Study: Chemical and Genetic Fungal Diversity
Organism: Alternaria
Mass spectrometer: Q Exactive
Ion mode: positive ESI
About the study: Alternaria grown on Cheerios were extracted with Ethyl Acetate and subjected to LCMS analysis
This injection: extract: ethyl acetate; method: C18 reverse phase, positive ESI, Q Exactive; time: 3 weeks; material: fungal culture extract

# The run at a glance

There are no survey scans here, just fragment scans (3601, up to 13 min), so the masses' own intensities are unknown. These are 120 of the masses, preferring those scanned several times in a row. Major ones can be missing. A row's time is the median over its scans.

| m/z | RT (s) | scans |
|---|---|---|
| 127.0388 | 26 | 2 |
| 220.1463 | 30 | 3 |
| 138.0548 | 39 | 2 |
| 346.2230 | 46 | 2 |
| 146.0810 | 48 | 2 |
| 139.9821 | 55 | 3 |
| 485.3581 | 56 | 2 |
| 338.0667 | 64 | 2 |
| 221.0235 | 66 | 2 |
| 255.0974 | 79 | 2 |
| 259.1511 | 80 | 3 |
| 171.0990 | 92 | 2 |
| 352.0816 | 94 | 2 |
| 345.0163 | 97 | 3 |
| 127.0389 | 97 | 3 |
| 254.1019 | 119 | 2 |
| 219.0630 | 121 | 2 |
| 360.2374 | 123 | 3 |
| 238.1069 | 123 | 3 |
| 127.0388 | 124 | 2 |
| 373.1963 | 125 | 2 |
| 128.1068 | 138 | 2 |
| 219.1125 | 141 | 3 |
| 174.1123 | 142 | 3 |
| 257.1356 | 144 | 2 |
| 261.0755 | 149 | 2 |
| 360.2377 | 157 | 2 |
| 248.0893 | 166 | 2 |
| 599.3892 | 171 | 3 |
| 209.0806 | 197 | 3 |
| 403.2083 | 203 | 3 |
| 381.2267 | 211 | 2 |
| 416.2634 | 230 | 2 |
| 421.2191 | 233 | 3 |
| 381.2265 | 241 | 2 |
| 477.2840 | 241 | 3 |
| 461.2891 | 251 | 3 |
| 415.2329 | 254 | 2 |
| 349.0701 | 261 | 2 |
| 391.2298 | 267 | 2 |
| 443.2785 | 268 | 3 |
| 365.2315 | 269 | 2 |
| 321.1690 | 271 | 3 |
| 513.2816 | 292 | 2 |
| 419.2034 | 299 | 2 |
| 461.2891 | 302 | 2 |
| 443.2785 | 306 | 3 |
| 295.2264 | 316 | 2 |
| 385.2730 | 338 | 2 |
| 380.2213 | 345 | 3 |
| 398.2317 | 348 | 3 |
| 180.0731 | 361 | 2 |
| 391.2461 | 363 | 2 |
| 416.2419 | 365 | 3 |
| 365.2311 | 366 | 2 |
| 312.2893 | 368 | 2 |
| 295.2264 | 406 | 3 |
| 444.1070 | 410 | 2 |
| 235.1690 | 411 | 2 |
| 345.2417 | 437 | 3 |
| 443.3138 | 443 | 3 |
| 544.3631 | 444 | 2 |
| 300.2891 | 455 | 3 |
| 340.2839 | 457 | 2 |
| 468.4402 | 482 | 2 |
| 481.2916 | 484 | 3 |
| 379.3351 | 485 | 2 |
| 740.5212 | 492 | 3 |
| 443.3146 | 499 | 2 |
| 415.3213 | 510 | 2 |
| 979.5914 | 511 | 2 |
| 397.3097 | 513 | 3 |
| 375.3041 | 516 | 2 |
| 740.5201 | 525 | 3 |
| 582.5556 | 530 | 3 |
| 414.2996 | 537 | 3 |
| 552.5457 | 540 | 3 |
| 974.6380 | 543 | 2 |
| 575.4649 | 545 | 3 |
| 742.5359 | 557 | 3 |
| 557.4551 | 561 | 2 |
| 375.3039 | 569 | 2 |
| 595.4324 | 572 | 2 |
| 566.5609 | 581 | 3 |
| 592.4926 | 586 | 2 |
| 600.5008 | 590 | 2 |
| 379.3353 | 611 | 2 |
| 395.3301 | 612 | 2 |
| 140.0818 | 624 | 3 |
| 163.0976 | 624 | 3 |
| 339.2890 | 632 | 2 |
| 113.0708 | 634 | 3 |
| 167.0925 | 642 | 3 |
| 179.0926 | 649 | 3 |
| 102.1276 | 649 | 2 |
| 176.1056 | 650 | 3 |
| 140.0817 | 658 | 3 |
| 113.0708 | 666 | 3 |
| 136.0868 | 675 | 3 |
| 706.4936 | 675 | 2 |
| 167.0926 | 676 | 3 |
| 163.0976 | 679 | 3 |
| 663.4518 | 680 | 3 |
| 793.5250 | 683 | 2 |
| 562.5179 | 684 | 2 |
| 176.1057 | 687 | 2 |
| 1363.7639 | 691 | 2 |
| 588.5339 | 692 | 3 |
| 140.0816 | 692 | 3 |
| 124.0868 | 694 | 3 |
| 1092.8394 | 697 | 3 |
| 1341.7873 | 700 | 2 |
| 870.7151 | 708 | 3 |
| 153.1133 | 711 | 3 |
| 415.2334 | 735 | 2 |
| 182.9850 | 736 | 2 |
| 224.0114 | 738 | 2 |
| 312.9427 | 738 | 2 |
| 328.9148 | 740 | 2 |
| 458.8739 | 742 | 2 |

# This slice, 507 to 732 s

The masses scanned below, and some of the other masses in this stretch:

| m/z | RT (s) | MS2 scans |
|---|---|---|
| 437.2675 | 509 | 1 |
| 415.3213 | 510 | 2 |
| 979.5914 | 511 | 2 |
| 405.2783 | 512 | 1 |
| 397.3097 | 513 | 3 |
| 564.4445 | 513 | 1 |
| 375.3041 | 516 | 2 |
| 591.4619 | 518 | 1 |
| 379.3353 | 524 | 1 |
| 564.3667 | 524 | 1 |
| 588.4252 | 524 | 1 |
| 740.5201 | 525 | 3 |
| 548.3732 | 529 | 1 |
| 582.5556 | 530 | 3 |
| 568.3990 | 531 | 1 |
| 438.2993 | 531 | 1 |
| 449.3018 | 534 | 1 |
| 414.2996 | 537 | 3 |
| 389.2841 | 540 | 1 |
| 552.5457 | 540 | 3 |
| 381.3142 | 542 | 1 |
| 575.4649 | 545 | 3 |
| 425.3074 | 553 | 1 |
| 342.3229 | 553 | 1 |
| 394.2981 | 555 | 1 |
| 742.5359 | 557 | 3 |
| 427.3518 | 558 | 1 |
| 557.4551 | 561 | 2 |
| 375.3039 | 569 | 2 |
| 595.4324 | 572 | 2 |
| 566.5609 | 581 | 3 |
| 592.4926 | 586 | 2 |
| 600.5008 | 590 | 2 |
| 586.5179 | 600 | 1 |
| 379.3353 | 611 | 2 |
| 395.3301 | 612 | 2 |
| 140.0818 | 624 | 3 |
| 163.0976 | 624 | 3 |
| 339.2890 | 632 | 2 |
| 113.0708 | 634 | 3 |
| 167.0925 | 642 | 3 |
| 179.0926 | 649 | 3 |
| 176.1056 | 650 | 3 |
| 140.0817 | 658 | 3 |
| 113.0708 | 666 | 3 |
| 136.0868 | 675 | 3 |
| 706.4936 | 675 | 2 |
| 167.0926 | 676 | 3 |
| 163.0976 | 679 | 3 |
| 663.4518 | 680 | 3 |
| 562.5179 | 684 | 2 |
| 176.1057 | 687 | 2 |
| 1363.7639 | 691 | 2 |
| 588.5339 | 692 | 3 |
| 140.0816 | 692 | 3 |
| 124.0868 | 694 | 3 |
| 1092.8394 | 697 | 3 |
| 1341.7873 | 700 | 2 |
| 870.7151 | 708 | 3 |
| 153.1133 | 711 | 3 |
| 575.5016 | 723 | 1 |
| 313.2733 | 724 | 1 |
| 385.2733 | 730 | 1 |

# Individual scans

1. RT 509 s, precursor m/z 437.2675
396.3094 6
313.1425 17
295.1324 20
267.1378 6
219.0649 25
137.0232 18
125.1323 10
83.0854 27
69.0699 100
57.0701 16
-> Formula only (level 4): ion C28H37O4+; adduct uncertain.
Fragment ions: 57.0701 C4H9+; 69.0699 C5H9+; 83.0854 C6H11+; 125.1323 C9H17+; 137.0232 C7H5O3+; 219.0649 C12H11O4+; 267.1378 C18H19O2+; 295.1324 C19H19O3+; 313.1425 C19H21O4+

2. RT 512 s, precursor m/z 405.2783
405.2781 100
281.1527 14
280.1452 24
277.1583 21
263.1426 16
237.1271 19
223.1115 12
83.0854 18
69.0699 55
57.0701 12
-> Best ion formula, uncertain: C28H37O2+.
Fragment ions: 57.0701 C4H9+; 69.0699 C5H9+; 83.0854 C6H11+; 223.1115 C16H15O+; 237.1271 C17H17O+; 263.1426 C19H19O+; 277.1583 C20H21O+; 280.1452 C19H20O2+•; 281.1527 C19H21O2+; 405.2781 precursor

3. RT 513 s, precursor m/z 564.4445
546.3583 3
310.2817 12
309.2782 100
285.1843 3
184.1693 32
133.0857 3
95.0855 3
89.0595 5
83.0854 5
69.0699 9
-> The ion is C30H62NO8+.
Fragment ions: 69.0699 C5H9+; 83.0854 C6H11+; 184.1693 C11H22NO+; 309.2782 C20H37O2+

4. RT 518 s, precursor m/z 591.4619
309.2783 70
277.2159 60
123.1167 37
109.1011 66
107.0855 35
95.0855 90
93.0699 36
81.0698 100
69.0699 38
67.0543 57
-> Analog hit: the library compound | CC(=O)OC(C)(C)C1CCC(C)(C2CCC3(C)C2CCC2C4(C)CCC(O)C(C)(C)C4CCC23C)O1 | [M+H]+ | delta +88.0524 | +C4H8O2. Formula C36H62O6, [M+H]+. The scaffold is a hypothesis.
Fragment ions: 67.0543 C5H7+; 69.0699 C5H9+; 81.0698 C6H9+; 93.0699 C7H9+; 95.0855 C7H11+; 107.0855 C8H11+; 109.1011 C8H13+; 123.1167 C9H15+; 277.2159 C18H29O2+

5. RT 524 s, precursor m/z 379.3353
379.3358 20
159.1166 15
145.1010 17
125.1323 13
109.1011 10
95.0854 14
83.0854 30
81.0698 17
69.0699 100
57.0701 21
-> Best ion formula, uncertain: C28H43+.
Fragment ions: 57.0701 C4H9+; 69.0699 C5H9+; 81.0698 C6H9+; 83.0854 C6H11+; 95.0854 C7H11+; 109.1011 C8H13+; 125.1323 C9H17+; 145.1010 C11H13+; 159.1166 C12H15+; 379.3358 precursor

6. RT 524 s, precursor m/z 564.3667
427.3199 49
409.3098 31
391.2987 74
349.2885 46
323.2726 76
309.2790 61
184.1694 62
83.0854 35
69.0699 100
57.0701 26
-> Tentative formulas, best first: C35H50NO5+, score 0.66. If C35H50NO5+: peaks explained: 427.3199 C28H43O3+, 409.3098 C28H41O2+, 391.2987 C28H39O+, 349.2885 C26H37+, 323.2726 C24H35+, 309.2790 C20H37O2+, 184.1694 C11H22NO+, 83.0854 C6H11+, 69.0699 C5H9+, 57.0701 C4H9+. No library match.

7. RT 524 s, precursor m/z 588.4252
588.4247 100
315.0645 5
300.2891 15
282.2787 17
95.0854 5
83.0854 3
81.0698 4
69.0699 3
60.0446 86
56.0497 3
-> Best ion formula, uncertain: C35H58NO6+.
Fragment ions: 60.0446 C2H6NO+; 69.0699 C5H9+; 81.0698 C6H9+; 95.0854 C7H11+; 282.2787 C18H36NO+; 300.2891 C18H38NO2+; 588.4247 precursor

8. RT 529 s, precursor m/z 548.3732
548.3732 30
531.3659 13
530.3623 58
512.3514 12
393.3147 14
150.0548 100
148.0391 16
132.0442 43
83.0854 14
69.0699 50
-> Best ion formula, uncertain: C35H50NO4+.
Fragment ions: 69.0699 C5H9+; 83.0854 C6H11+; 132.0442 C8H6NO+; 148.0391 C8H6NO2+; 150.0548 C8H8NO2+; 393.3147 C28H41O+; 512.3514 C35H46NO2+ (2 H2O lost); 530.3623 C35H48NO3+ (H2O lost); 548.3732 precursor

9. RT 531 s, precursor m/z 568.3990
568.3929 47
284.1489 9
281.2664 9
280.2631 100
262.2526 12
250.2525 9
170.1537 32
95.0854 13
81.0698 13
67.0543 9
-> Best ion formula, uncertain: C35H54NO5+.
Fragment ions: 67.0543 C5H7+; 81.0698 C6H9+; 95.0854 C7H11+; 170.1537 C10H20NO+; 250.2525 C17H32N+; 262.2526 C18H32N+; 280.2631 C18H34NO+; 284.1489 C14H22NO5+; 568.3929 precursor

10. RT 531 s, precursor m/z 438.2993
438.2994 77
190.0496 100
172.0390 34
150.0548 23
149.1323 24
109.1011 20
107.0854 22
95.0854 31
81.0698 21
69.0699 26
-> Likely formula C28H39NO3 ([M+H]+, ion C28H40NO3+).
Fragment ions: 69.0699 C5H9+; 81.0698 C6H9+; 95.0854 C7H11+; 107.0854 C8H11+; 109.1011 C8H13+; 149.1323 C11H17+; 150.0548 C8H8NO2+; 172.0390 C10H6NO2+; 190.0496 C10H8NO3+; 438.2994 precursor

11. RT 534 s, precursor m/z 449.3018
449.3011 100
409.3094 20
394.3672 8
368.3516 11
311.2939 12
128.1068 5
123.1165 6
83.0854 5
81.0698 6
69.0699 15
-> The ion is C28H42NaO3+. Another ion of the same compound would help confirm this.
Fragment ions: 69.0699 C5H9+; 81.0698 C6H9+; 83.0854 C6H11+; 123.1165 C9H15+; 311.2939 C20H39O2+; 409.3094 C28H41O2+ (HNaO lost); 449.3011 precursor

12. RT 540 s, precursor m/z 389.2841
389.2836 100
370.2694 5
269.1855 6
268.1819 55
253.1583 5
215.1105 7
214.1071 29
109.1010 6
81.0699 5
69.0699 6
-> Small ions: 109.1010 C8H13+, 81.0699 C6H9+, 69.0699 C5H9+. Formula: undetermined. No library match.

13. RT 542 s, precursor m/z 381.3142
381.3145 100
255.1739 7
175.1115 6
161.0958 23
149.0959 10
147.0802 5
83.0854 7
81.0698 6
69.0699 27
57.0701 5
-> Best ion formula, uncertain: C27H41O+.
Fragment ions: 57.0701 C4H9+; 69.0699 C5H9+; 81.0698 C6H9+; 83.0854 C6H11+; 147.0802 C10H11O+; 149.0959 C10H13O+; 161.0958 C11H13O+; 175.1115 C12H15O+; 255.1739 C18H23O+; 381.3145 precursor

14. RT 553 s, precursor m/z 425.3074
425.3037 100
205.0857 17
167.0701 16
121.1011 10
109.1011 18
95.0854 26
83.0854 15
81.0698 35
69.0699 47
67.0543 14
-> Small ions: 167.0701 C9H11O3+, 109.1011 C8H13+, 95.0854 C7H11+, 83.0854 C6H11+, 81.0698 C6H9+, 69.0699 C5H9+, 67.0543 C5H7+. Tentative formulas, best first: C25H45O3S+, score 0.39. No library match.

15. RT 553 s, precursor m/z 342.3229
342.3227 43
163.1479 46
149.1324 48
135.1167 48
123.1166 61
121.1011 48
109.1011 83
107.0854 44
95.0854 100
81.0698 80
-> Best ion formula, uncertain: C25H41+. The selected precursor is its M+1 isotope peak.

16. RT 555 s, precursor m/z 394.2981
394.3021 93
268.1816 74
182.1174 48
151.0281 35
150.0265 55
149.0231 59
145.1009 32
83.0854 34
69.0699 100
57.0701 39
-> Small ions: 145.1009 C11H13+, 83.0854 C6H11+, 69.0699 C5H9+, 57.0701 C4H9+. Formula: undetermined. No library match.

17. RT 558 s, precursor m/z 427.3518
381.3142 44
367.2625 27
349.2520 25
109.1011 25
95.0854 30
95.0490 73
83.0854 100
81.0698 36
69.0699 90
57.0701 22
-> Tentative formulas, best first: C24H47N2O4+, score 0.52. If right, neutral C24H46N2O4, [M+H]+. If C24H47N2O4+: assigned product ions: 109.1011 C8H13+, 95.0854 C7H11+, 95.0490 C6H7O+, 83.0854 C6H11+, 81.0698 C6H9+, 69.0699 C5H9+, 57.0701 C4H9+. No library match.

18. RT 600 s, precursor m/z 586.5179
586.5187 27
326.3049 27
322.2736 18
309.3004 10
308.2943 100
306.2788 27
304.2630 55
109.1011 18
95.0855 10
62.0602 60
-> Best ion formula, uncertain: C38H68NO3+.
Fragment ions: 62.0602 C2H8NO+; 95.0855 C7H11+; 109.1011 C8H13+; 304.2630 C20H34NO+; 306.2788 C20H36NO+; 308.2943 C20H38NO+; 322.2736 C20H36NO2+; 326.3049 C20H40NO2+; 586.5187 precursor

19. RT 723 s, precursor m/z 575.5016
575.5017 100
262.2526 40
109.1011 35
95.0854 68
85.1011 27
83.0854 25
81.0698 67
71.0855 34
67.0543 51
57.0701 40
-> Best ion formula, uncertain: C37H67O4+. This spectrum alone may not be enough to confirm it.
Fragment ions: 57.0701 C4H9+; 67.0543 C5H7+; 71.0855 C5H11+; 81.0698 C6H9+; 83.0854 C6H11+; 85.1011 C6H13+; 95.0854 C7H11+; 109.1011 C8H13+; 575.5017 precursor

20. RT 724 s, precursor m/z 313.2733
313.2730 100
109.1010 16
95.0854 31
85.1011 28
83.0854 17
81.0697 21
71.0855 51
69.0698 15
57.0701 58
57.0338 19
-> Probably MG 16:0, C19H38O4, as [M+H-H2O]+.
Fragment ions: 57.0338 C3H5O+; 57.0701 C4H9+; 69.0698 C5H9+; 71.0855 C5H11+; 81.0697 C6H9+; 83.0854 C6H11+; 85.1011 C6H13+; 95.0854 C7H11+; 109.1010 C8H13+; 313.2730 precursor

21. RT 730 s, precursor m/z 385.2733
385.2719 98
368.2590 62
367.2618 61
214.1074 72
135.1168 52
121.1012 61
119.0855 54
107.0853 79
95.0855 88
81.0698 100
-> [M+H-H2O]+ of C25H38O4, probably terpestacin, CC1=CCC2(C)C(=O)C(O)=C(C(C)CO)C2CC=C(C)C(O)CCC(C)=CCC1.
Fragment ions: 81.0698 C6H9+; 95.0855 C7H11+; 107.0853 C8H11+; 119.0855 C9H11+; 135.1168 C10H15+; 367.2618 C25H35O2+ (H2O lost); 385.2719 precursor
Possible structures for C25H38O4 [M+H-H2O]+ (probability): terpestacin, CC1=CCC2(C)C(=O)C(O)=C(C(C)CO)C2CC=C(C)C(O)CCC(C)=CCC1 0.74; not listed 0.26

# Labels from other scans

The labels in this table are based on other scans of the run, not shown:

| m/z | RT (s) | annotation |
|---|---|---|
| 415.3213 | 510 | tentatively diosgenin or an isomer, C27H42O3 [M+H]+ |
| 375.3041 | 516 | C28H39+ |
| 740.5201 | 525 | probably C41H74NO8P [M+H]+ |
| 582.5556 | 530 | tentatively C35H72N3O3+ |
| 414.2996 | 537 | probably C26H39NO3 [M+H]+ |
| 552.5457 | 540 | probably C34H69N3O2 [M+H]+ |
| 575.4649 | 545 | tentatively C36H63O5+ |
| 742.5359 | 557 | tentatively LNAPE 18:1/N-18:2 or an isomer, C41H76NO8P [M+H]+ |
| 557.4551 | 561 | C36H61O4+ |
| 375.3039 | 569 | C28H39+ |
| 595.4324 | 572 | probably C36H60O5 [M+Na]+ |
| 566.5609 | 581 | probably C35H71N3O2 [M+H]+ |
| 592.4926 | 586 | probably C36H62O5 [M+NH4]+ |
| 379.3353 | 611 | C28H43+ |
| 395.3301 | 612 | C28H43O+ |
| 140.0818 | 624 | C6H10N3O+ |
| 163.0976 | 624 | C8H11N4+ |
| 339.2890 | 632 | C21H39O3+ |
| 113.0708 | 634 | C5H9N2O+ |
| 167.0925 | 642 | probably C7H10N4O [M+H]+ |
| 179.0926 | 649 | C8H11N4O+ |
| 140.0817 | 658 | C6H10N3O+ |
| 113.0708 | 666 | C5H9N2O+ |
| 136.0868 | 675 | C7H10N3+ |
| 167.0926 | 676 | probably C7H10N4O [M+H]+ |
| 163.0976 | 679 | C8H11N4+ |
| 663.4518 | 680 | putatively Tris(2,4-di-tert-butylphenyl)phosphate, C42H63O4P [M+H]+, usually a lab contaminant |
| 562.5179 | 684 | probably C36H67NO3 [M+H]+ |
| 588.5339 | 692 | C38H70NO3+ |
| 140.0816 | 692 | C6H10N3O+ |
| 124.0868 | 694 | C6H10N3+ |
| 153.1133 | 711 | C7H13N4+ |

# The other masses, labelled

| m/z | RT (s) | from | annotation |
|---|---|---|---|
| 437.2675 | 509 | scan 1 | C28H37O4+ |
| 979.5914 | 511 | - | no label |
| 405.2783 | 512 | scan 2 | tentatively C28H37O2+ |
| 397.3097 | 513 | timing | probably [M+H-H2O]+ of the molecule that gives 415.3213 (tentatively diosgenin or an isomer) |
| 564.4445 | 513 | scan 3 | C30H62NO8+ |
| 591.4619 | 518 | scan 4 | probably C36H62O6 [M+H]+ |
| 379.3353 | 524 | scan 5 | tentatively C28H43+ |
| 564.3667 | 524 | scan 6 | no label |
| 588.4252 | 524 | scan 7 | tentatively C35H58NO6+ |
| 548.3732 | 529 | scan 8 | tentatively C35H50NO4+ |
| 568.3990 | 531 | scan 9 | tentatively C35H54NO5+ |
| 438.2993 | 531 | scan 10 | probably C28H39NO3 [M+H]+ |
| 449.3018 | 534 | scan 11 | probably C28H42NaO3+ |
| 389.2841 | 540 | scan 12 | no label |
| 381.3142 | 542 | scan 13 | tentatively C27H41O+ |
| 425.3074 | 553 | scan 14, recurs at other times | no label (perhaps background, or a peak's tail) |
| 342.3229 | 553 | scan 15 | perhaps an isotope peak of C25H41+ |
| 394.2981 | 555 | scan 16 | no label |
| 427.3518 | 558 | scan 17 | no label |
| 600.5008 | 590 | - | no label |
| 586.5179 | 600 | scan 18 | tentatively C38H68NO3+ |
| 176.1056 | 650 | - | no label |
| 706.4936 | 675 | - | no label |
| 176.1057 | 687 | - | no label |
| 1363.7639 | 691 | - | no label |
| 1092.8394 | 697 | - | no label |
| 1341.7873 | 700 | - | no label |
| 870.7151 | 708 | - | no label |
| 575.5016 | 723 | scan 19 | tentatively C37H67O4+ |
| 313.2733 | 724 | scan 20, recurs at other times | likely MG 16:0, C19H38O4 [M+H-H2O]+ (perhaps background, or a peak's tail) |
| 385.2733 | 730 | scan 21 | likely terpestacin, C25H38O4 [M+H-H2O]+ |

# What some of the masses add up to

- At 510 s, 2 masses probably come from one molecule, tentatively diosgenin or an isomer (C27H42O3): 415.3213 [M+H]+ and 397.3097 [M+H-H2O]+.